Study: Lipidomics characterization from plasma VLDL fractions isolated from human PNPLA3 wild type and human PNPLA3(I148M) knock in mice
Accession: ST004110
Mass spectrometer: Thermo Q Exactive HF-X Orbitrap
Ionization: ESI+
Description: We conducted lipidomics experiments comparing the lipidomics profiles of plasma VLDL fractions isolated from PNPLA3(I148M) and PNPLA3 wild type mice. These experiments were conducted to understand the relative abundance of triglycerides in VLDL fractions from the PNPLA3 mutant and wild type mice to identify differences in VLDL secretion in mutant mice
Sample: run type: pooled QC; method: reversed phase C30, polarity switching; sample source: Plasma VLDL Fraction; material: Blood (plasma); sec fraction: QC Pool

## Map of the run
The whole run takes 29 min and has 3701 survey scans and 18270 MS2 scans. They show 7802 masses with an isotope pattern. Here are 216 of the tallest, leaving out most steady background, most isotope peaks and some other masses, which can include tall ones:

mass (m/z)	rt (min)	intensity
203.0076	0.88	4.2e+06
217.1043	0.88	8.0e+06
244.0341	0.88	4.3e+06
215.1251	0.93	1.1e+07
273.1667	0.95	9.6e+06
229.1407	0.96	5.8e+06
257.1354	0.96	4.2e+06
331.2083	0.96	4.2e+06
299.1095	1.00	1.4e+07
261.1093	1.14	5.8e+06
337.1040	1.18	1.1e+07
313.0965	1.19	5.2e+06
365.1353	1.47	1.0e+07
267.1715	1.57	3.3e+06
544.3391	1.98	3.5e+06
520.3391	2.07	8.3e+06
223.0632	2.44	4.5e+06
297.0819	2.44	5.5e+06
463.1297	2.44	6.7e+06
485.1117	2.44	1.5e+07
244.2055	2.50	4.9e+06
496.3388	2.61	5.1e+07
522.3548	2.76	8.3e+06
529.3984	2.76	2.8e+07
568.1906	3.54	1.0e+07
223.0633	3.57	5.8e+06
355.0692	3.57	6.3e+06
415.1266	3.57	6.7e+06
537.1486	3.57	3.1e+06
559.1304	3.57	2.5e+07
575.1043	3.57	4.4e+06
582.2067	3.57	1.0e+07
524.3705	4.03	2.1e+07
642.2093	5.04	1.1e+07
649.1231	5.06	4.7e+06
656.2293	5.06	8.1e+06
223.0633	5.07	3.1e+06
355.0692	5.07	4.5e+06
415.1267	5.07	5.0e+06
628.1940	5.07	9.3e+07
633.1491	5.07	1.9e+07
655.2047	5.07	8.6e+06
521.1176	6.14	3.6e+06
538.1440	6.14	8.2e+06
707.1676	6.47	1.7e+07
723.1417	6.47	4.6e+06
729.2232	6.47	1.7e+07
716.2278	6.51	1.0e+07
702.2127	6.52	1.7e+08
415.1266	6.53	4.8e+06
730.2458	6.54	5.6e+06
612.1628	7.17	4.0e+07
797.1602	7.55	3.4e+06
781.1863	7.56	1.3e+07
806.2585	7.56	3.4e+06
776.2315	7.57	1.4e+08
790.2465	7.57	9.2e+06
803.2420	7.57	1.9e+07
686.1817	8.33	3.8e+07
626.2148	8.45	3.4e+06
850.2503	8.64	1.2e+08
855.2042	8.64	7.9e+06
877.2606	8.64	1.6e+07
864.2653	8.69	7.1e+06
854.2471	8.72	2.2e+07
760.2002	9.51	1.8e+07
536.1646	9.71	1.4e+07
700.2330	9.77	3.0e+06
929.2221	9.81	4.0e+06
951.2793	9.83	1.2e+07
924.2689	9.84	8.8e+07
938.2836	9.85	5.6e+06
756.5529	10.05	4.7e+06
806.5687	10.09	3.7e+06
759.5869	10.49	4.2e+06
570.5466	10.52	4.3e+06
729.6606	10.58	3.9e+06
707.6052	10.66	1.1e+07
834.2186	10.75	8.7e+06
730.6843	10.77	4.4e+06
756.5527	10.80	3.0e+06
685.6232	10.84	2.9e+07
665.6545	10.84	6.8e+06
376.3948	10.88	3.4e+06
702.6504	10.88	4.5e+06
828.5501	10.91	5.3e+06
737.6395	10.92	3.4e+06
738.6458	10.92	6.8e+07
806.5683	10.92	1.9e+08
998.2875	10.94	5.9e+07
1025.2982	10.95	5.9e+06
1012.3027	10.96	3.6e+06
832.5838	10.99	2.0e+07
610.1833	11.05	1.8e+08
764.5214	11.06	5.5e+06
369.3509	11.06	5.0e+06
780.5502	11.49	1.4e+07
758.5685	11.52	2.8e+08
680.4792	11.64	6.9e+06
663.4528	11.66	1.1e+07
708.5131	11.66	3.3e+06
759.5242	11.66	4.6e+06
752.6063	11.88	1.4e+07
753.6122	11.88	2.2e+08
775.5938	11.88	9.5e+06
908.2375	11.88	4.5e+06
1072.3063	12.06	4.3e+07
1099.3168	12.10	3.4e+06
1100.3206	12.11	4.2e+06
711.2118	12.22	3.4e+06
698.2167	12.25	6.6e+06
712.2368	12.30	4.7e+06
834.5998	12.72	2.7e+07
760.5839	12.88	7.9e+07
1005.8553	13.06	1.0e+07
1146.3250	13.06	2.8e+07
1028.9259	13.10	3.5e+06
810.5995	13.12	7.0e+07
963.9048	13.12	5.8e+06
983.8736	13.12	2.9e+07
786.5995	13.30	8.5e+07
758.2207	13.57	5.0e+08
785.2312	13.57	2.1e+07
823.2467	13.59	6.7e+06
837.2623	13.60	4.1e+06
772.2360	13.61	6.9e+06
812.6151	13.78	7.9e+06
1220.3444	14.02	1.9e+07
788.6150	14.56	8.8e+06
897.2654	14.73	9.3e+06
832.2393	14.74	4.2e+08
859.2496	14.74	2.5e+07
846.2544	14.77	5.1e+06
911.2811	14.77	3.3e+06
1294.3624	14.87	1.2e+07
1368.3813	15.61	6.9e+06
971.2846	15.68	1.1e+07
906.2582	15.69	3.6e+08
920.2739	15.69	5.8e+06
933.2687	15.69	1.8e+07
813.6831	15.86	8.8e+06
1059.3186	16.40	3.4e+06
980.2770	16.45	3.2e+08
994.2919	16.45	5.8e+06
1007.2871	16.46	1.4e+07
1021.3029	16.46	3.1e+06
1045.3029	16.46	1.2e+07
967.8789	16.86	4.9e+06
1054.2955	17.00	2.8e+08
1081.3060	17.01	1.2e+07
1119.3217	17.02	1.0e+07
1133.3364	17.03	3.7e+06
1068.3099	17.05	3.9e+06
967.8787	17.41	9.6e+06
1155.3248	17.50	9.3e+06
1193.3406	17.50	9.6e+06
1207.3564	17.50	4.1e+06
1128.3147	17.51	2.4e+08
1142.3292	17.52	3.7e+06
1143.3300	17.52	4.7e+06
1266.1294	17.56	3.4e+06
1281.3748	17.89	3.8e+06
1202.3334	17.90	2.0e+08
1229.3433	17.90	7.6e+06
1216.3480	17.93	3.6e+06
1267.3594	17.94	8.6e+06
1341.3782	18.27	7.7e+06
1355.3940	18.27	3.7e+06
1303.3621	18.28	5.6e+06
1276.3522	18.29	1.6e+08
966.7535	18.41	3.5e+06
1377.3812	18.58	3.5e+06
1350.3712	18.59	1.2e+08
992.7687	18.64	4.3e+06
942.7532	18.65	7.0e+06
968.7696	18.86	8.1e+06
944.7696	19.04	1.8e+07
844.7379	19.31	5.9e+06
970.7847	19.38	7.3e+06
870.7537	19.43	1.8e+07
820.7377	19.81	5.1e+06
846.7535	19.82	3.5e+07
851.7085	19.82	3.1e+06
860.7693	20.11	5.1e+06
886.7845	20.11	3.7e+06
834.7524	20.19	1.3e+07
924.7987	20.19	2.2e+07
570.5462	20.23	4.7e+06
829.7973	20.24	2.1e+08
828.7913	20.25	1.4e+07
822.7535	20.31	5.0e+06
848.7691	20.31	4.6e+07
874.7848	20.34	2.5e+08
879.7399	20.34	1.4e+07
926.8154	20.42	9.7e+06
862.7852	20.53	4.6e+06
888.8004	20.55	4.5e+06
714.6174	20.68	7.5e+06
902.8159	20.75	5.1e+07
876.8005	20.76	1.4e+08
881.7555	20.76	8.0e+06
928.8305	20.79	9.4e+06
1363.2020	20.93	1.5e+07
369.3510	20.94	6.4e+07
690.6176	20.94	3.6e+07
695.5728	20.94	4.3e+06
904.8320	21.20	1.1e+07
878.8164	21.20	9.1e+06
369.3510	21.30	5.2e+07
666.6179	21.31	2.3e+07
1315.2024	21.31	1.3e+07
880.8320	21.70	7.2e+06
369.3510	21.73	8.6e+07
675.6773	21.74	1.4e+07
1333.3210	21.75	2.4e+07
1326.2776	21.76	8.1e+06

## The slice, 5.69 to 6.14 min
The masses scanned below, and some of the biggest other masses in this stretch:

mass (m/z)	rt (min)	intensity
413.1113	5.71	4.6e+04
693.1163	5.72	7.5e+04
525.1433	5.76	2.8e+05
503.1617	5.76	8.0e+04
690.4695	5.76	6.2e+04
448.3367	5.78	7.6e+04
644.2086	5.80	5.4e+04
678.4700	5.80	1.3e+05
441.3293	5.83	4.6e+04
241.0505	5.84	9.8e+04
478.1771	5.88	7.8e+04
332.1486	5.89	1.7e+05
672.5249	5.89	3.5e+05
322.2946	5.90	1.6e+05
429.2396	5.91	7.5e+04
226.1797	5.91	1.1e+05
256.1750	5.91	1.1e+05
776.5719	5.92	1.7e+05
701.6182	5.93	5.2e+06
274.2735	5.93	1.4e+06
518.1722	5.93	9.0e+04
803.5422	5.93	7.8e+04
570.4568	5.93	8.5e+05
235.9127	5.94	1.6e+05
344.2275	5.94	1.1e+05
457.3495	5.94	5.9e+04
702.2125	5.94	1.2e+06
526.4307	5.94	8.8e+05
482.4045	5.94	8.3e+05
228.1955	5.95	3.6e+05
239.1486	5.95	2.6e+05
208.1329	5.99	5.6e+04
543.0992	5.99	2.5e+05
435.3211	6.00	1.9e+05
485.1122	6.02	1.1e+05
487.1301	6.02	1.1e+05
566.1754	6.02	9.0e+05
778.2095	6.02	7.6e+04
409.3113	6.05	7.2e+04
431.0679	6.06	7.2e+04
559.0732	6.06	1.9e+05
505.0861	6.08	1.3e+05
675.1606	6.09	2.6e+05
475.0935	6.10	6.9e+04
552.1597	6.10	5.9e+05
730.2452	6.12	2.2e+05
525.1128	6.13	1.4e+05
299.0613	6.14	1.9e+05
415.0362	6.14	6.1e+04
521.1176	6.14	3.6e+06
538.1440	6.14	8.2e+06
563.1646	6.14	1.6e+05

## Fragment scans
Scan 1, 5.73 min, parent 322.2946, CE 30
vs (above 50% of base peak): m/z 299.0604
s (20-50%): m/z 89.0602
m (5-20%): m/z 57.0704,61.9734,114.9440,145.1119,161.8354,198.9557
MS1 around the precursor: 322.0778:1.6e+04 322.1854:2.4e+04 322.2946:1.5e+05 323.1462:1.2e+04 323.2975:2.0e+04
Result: Reads as siloxane background ion. (p = 0.95)

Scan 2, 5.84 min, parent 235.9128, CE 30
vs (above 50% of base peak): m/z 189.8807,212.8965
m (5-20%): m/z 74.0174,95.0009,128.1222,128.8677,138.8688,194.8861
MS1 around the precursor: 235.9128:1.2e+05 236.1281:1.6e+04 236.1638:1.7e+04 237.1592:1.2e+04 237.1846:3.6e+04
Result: Reads as inorganic or metal-containing ion. (p = 0.80)

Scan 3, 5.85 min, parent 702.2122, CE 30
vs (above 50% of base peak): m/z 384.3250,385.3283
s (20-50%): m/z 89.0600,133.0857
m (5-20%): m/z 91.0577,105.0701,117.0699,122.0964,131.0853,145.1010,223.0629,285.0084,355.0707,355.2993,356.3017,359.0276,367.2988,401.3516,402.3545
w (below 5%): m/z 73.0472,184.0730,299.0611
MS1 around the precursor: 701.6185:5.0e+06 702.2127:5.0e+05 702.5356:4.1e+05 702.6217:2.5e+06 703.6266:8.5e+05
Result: Fragments with one fitting formula: 145.1010 C11H13+, 133.0857 C6H13O3+, 131.0853 C10H11+, 122.0964 C8H12N+, 117.0699 C9H9+, 105.0701 C8H9+, 89.0600 C4H9O2+. Often a marker: 133.0857 (polyethylene glycol unit), 89.0600 (polyethylene glycol unit); isomers are possible. The spectrum may be mixed.

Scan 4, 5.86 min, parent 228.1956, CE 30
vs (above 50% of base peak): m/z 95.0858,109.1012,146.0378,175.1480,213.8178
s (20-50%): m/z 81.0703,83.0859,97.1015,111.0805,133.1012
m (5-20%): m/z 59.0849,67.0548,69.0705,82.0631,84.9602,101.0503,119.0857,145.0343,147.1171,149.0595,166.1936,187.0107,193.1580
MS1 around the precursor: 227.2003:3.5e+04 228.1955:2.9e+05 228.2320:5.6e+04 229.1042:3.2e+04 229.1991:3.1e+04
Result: Ion formula C13H26NO2+; adduct and structure open. (p = 1.00).
Peaks: 193.1580 C13H21O+ (H2O + NH3 lost) | 175.1480 C13H19+ (2 H2O + NH3 lost) | 147.1171 C11H15+ | 133.1012 C10H13+ | 119.0857 C9H11+ | 111.0805 C7H11O+ | 109.1012 C8H13+ | 97.1015 C7H13+ | 95.0858 C7H11+ | 83.0859 C6H11+ | 81.0703 C6H9+ | 69.0705 C5H9+ | 67.0548 C5H7+ | 59.0849 C4H11+

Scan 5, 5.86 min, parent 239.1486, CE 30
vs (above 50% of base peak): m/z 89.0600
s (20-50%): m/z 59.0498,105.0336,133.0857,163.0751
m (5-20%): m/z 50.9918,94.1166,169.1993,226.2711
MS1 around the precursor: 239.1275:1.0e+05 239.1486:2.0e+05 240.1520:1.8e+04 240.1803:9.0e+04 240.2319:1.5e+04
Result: [M+H]+ of C10H22O6; a weak lead is pentaethylene glycol, OCCOCCOCCOCCOCCO or something close to it. (p = 0.61).
Ranked candidates for C10H22O6 [M+H]+: 0.26 pentaethylene glycol, OCCOCCOCCOCCOCCO | 0.74 something else
Peaks: 133.0857 C6H13O3+ | 105.0336 C7H5O+ | 89.0600 C4H9O2+ | 59.0498 C3H7O+

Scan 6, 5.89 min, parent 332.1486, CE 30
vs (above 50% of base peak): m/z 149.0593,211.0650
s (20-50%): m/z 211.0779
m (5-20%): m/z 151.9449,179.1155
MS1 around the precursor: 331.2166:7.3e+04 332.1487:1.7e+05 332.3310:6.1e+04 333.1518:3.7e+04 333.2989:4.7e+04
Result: Tentative composition C18H22NO5+. (p = 0.85).
Peaks: 149.0593 C9H9O2+

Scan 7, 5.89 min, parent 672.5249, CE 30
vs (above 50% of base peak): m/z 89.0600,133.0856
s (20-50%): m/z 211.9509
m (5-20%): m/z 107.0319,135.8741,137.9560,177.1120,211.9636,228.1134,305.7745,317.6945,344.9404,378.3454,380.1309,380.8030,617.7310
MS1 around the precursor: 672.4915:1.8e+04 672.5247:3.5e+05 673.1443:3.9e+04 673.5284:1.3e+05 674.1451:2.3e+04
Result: Likely formula C34H70O11 ([M+NH4]+, ion C34H74NO11+). (p = 0.86). Class: Organooxygen compounds. This scan alone may not settle the call.
Ranked candidates for C34H70O11 [M+NH4]+: 0.25 CCCCCCCCCCCCCCOCCOCCOCCOCCOCCOCCOCCOCCOCCOCCO | 0.05 CCCCCCCCCCCCC(C)OCCOCCOCCOCCOCCOCCOCCOCCOCCOCCO (in silico) | 0.70 something else
Peaks: 177.1120 C8H17O4+ | 133.0856 C6H13O3+ | 89.0600 C4H9O2+

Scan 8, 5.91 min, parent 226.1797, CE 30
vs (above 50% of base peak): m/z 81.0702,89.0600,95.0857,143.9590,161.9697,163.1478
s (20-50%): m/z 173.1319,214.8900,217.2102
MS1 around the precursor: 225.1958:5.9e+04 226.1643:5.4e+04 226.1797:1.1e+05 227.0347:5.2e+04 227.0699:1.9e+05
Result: Tentative composition C13H24NO2+. (p = 0.65) The spectrum may be mixed.
Peaks: 173.1319 C13H17+ (2 H2O + NH3 lost) | 163.1478 C12H19+ (CH5NO2 lost) | 95.0857 C7H11+ | 81.0702 C6H9+

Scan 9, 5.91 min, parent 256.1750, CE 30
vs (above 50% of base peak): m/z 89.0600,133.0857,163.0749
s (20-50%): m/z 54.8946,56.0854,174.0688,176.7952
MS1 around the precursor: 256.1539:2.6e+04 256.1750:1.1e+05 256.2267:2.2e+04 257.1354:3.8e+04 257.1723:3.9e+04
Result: Ion formula C10H26NO6+; adduct and structure open. This ion alone may not settle the call. (p = 0.95).
Peaks: 133.0857 C6H13O3+ | 89.0600 C4H9O2+

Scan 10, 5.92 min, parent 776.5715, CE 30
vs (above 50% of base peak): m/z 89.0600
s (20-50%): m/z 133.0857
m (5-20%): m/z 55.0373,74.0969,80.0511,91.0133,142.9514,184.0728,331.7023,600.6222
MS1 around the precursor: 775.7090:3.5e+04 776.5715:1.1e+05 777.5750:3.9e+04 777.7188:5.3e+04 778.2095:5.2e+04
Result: Fragments with one fitting formula: 133.0857 C6H13O3+, 89.0600 C4H9O2+, 74.0969 C4H12N+. Often a marker: 133.0857 (polyethylene glycol unit), 89.0600 (polyethylene glycol unit); isomers are possible.

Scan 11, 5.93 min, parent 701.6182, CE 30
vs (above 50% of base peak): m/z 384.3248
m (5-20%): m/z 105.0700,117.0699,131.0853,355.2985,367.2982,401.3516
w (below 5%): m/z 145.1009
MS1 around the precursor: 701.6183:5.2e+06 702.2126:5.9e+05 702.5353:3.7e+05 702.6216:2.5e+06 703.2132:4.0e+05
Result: Tentative composition C44H81N2O4+. (p = 0.67). Class: Fatty Acyls.
Ranked candidates for C44H80N2O4 [M+H]+: 0.33 CCCCCCC(O)CCCCCCCCCCC(=O)NCc1cccc(CNC(=O)CCCCCCCCCCC(O)CCCCCC)c1 | 0.67 something else
Peaks: 145.1009 C11H13+ | 131.0853 C10H11+ | 117.0699 C9H9+ | 105.0700 C8H9+

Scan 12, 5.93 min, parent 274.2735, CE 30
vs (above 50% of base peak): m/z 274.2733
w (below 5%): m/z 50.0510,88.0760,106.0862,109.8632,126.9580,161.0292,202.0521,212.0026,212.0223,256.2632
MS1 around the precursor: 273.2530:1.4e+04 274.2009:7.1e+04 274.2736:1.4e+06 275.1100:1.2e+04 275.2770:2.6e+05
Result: Tentative composition C16H36NO2+. The call may need more than this one scan.

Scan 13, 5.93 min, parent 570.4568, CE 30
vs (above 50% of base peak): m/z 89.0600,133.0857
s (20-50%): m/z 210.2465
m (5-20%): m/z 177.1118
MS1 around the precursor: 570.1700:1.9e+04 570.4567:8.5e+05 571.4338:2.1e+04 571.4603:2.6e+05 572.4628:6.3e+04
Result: Likely formula C29H60O9 ([M+NH4]+, ion C29H64NO9+). (p = 0.91). Class: Organooxygen compounds.
Ranked candidates for C29H60O9 [M+NH4]+: 0.26 CCCCCCCCCCCC(C)OCCOCCOCCOCCOCCOCCOCCOCCO | 0.14 CCCCCCCCCCCCCOCCOCCOCCOCCOCCOCCOCCOCCO | 0.04 CCCCCCCCCCC(CC)OCCOCCOCCOCCOCCOCCOCCOCCO (in silico) | 0.03 CCCCCCC(CCCCCC)OCCOCCOCCOCCOCCOCCOCCOCCO (in silico) | 0.53 something else
Peaks: 177.1118 C8H17O4+ | 133.0857 C6H13O3+ | 89.0600 C4H9O2+

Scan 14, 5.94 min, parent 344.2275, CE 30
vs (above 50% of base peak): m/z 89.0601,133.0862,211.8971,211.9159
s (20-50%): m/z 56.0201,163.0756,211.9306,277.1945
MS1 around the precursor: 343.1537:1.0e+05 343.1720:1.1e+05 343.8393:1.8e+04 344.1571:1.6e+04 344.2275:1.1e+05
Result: Tentatively heptaethylene glycol, OCCOCCOCCOCCOCCOCCOCCO (C14H30O8, [M+NH4]+). Some main peaks are unassigned, so the spectrum may be mixed.

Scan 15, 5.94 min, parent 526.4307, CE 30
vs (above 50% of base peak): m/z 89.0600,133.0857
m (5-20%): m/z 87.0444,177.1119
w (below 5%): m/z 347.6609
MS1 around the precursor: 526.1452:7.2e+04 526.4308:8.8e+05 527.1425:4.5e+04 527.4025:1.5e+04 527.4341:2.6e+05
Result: Likely formula C27H56O8 ([M+NH4]+, ion C27H60NO8+). (p = 0.96). Class: Organooxygen compounds.
Ranked candidates for C27H56O8 [M+NH4]+: 0.19 CCCCCCCCCCCCCOCCOCCOCCOCCOCCOCCOCCO | 0.10 CCCCCCCCCCCC(C)OCCOCCOCCOCCOCCOCCOCCO (in silico) | 0.71 something else
Peaks: 87.0444 C4H7O2+

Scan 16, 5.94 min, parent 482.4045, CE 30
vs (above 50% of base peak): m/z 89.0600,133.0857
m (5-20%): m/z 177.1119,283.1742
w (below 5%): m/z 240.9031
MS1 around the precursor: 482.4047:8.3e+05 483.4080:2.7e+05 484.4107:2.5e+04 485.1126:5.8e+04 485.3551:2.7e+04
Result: Likely formula C25H52O7 ([M+NH4]+, ion C25H56NO7+). (p = 0.91). Class: Organooxygen compounds.
Ranked candidates for C25H52O7 [M+NH4]+: 0.28 CCCCCCCCCCCCCOCCOCCOCCOCCOCCOCCO | 0.06 CCCCCCCCCCCC(C)OCCOCCOCCOCCOCCOCCO (in silico) | 0.66 something else

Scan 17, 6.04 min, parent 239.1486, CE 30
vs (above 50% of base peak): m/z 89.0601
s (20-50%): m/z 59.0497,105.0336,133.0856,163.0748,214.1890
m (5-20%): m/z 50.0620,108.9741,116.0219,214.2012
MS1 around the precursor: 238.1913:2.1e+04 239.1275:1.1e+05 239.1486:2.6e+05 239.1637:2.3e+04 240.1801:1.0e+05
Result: Likely formula C10H22O6 ([M+H]+, ion C10H23O6+). (p = 0.96). Class: Organooxygen compounds.
Peaks: 133.0856 C6H13O3+ | 105.0336 C7H5O+ | 89.0601 C4H9O2+ | 59.0497 C3H7O+

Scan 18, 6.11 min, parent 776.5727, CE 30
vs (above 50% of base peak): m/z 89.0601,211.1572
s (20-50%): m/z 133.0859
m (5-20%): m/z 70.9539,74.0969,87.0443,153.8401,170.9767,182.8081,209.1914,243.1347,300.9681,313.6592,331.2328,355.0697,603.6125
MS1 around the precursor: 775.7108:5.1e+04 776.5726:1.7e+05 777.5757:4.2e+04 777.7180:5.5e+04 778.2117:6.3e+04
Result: Tentative composition C38H82NO14+. The call may need more than this one scan. (p = 0.73).
Peaks: 133.0859 C6H13O3+ | 89.0601 C4H9O2+ | 87.0443 C4H7O2+

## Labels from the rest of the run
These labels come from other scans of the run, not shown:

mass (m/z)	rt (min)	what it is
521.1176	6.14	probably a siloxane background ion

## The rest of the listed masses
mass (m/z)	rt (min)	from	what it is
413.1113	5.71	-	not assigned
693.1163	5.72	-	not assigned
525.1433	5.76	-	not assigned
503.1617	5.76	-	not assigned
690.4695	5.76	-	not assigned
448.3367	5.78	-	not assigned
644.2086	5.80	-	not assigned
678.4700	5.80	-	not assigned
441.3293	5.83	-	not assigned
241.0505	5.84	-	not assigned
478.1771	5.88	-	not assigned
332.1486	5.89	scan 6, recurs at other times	tentatively C18H22NO5+ (perhaps background, or a peak's tail)
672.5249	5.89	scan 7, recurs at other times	probably C34H70O11 [M+NH4]+ (perhaps background, or a peak's tail)
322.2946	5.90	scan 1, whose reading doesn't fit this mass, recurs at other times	not assigned (perhaps background, or a peak's tail)
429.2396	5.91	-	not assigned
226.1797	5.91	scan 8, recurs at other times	tentatively C13H24NO2+ (the spectrum may be mixed) (perhaps background, or a peak's tail)
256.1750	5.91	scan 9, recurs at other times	probably C10H26NO6+ (perhaps background, or a peak's tail)
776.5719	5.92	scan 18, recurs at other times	tentatively C38H82NO14+ (perhaps background, or a peak's tail)
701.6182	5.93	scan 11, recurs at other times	tentatively C44H81N2O4+ (perhaps background, or a peak's tail)
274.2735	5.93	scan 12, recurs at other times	tentatively C16H36NO2+ (perhaps background, or a peak's tail)
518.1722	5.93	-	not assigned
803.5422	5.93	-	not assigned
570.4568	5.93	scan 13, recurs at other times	probably C29H60O9 [M+NH4]+ (perhaps background, or a peak's tail)
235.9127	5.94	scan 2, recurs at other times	probably an inorganic or metal-containing ion (perhaps background, or a peak's tail)
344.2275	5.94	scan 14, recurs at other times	tentatively heptaethylene glycol, C14H30O8 [M+NH4]+ (the spectrum may be mixed), usually a lab contaminant (perhaps background, or a peak's tail)
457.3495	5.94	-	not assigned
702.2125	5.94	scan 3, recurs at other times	not assigned (perhaps background, or a peak's tail)
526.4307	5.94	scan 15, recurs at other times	probably C27H56O8 [M+NH4]+ (perhaps background, or a peak's tail)
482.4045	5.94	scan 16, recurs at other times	probably C25H52O7 [M+NH4]+ (perhaps background, or a peak's tail)
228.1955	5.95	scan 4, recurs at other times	C13H26NO2+ (perhaps background, or a peak's tail)
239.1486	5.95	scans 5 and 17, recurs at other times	tentatively pentaethylene glycol or an isomer, C10H22O6 [M+H]+, usually a lab contaminant (perhaps background, or a peak's tail)
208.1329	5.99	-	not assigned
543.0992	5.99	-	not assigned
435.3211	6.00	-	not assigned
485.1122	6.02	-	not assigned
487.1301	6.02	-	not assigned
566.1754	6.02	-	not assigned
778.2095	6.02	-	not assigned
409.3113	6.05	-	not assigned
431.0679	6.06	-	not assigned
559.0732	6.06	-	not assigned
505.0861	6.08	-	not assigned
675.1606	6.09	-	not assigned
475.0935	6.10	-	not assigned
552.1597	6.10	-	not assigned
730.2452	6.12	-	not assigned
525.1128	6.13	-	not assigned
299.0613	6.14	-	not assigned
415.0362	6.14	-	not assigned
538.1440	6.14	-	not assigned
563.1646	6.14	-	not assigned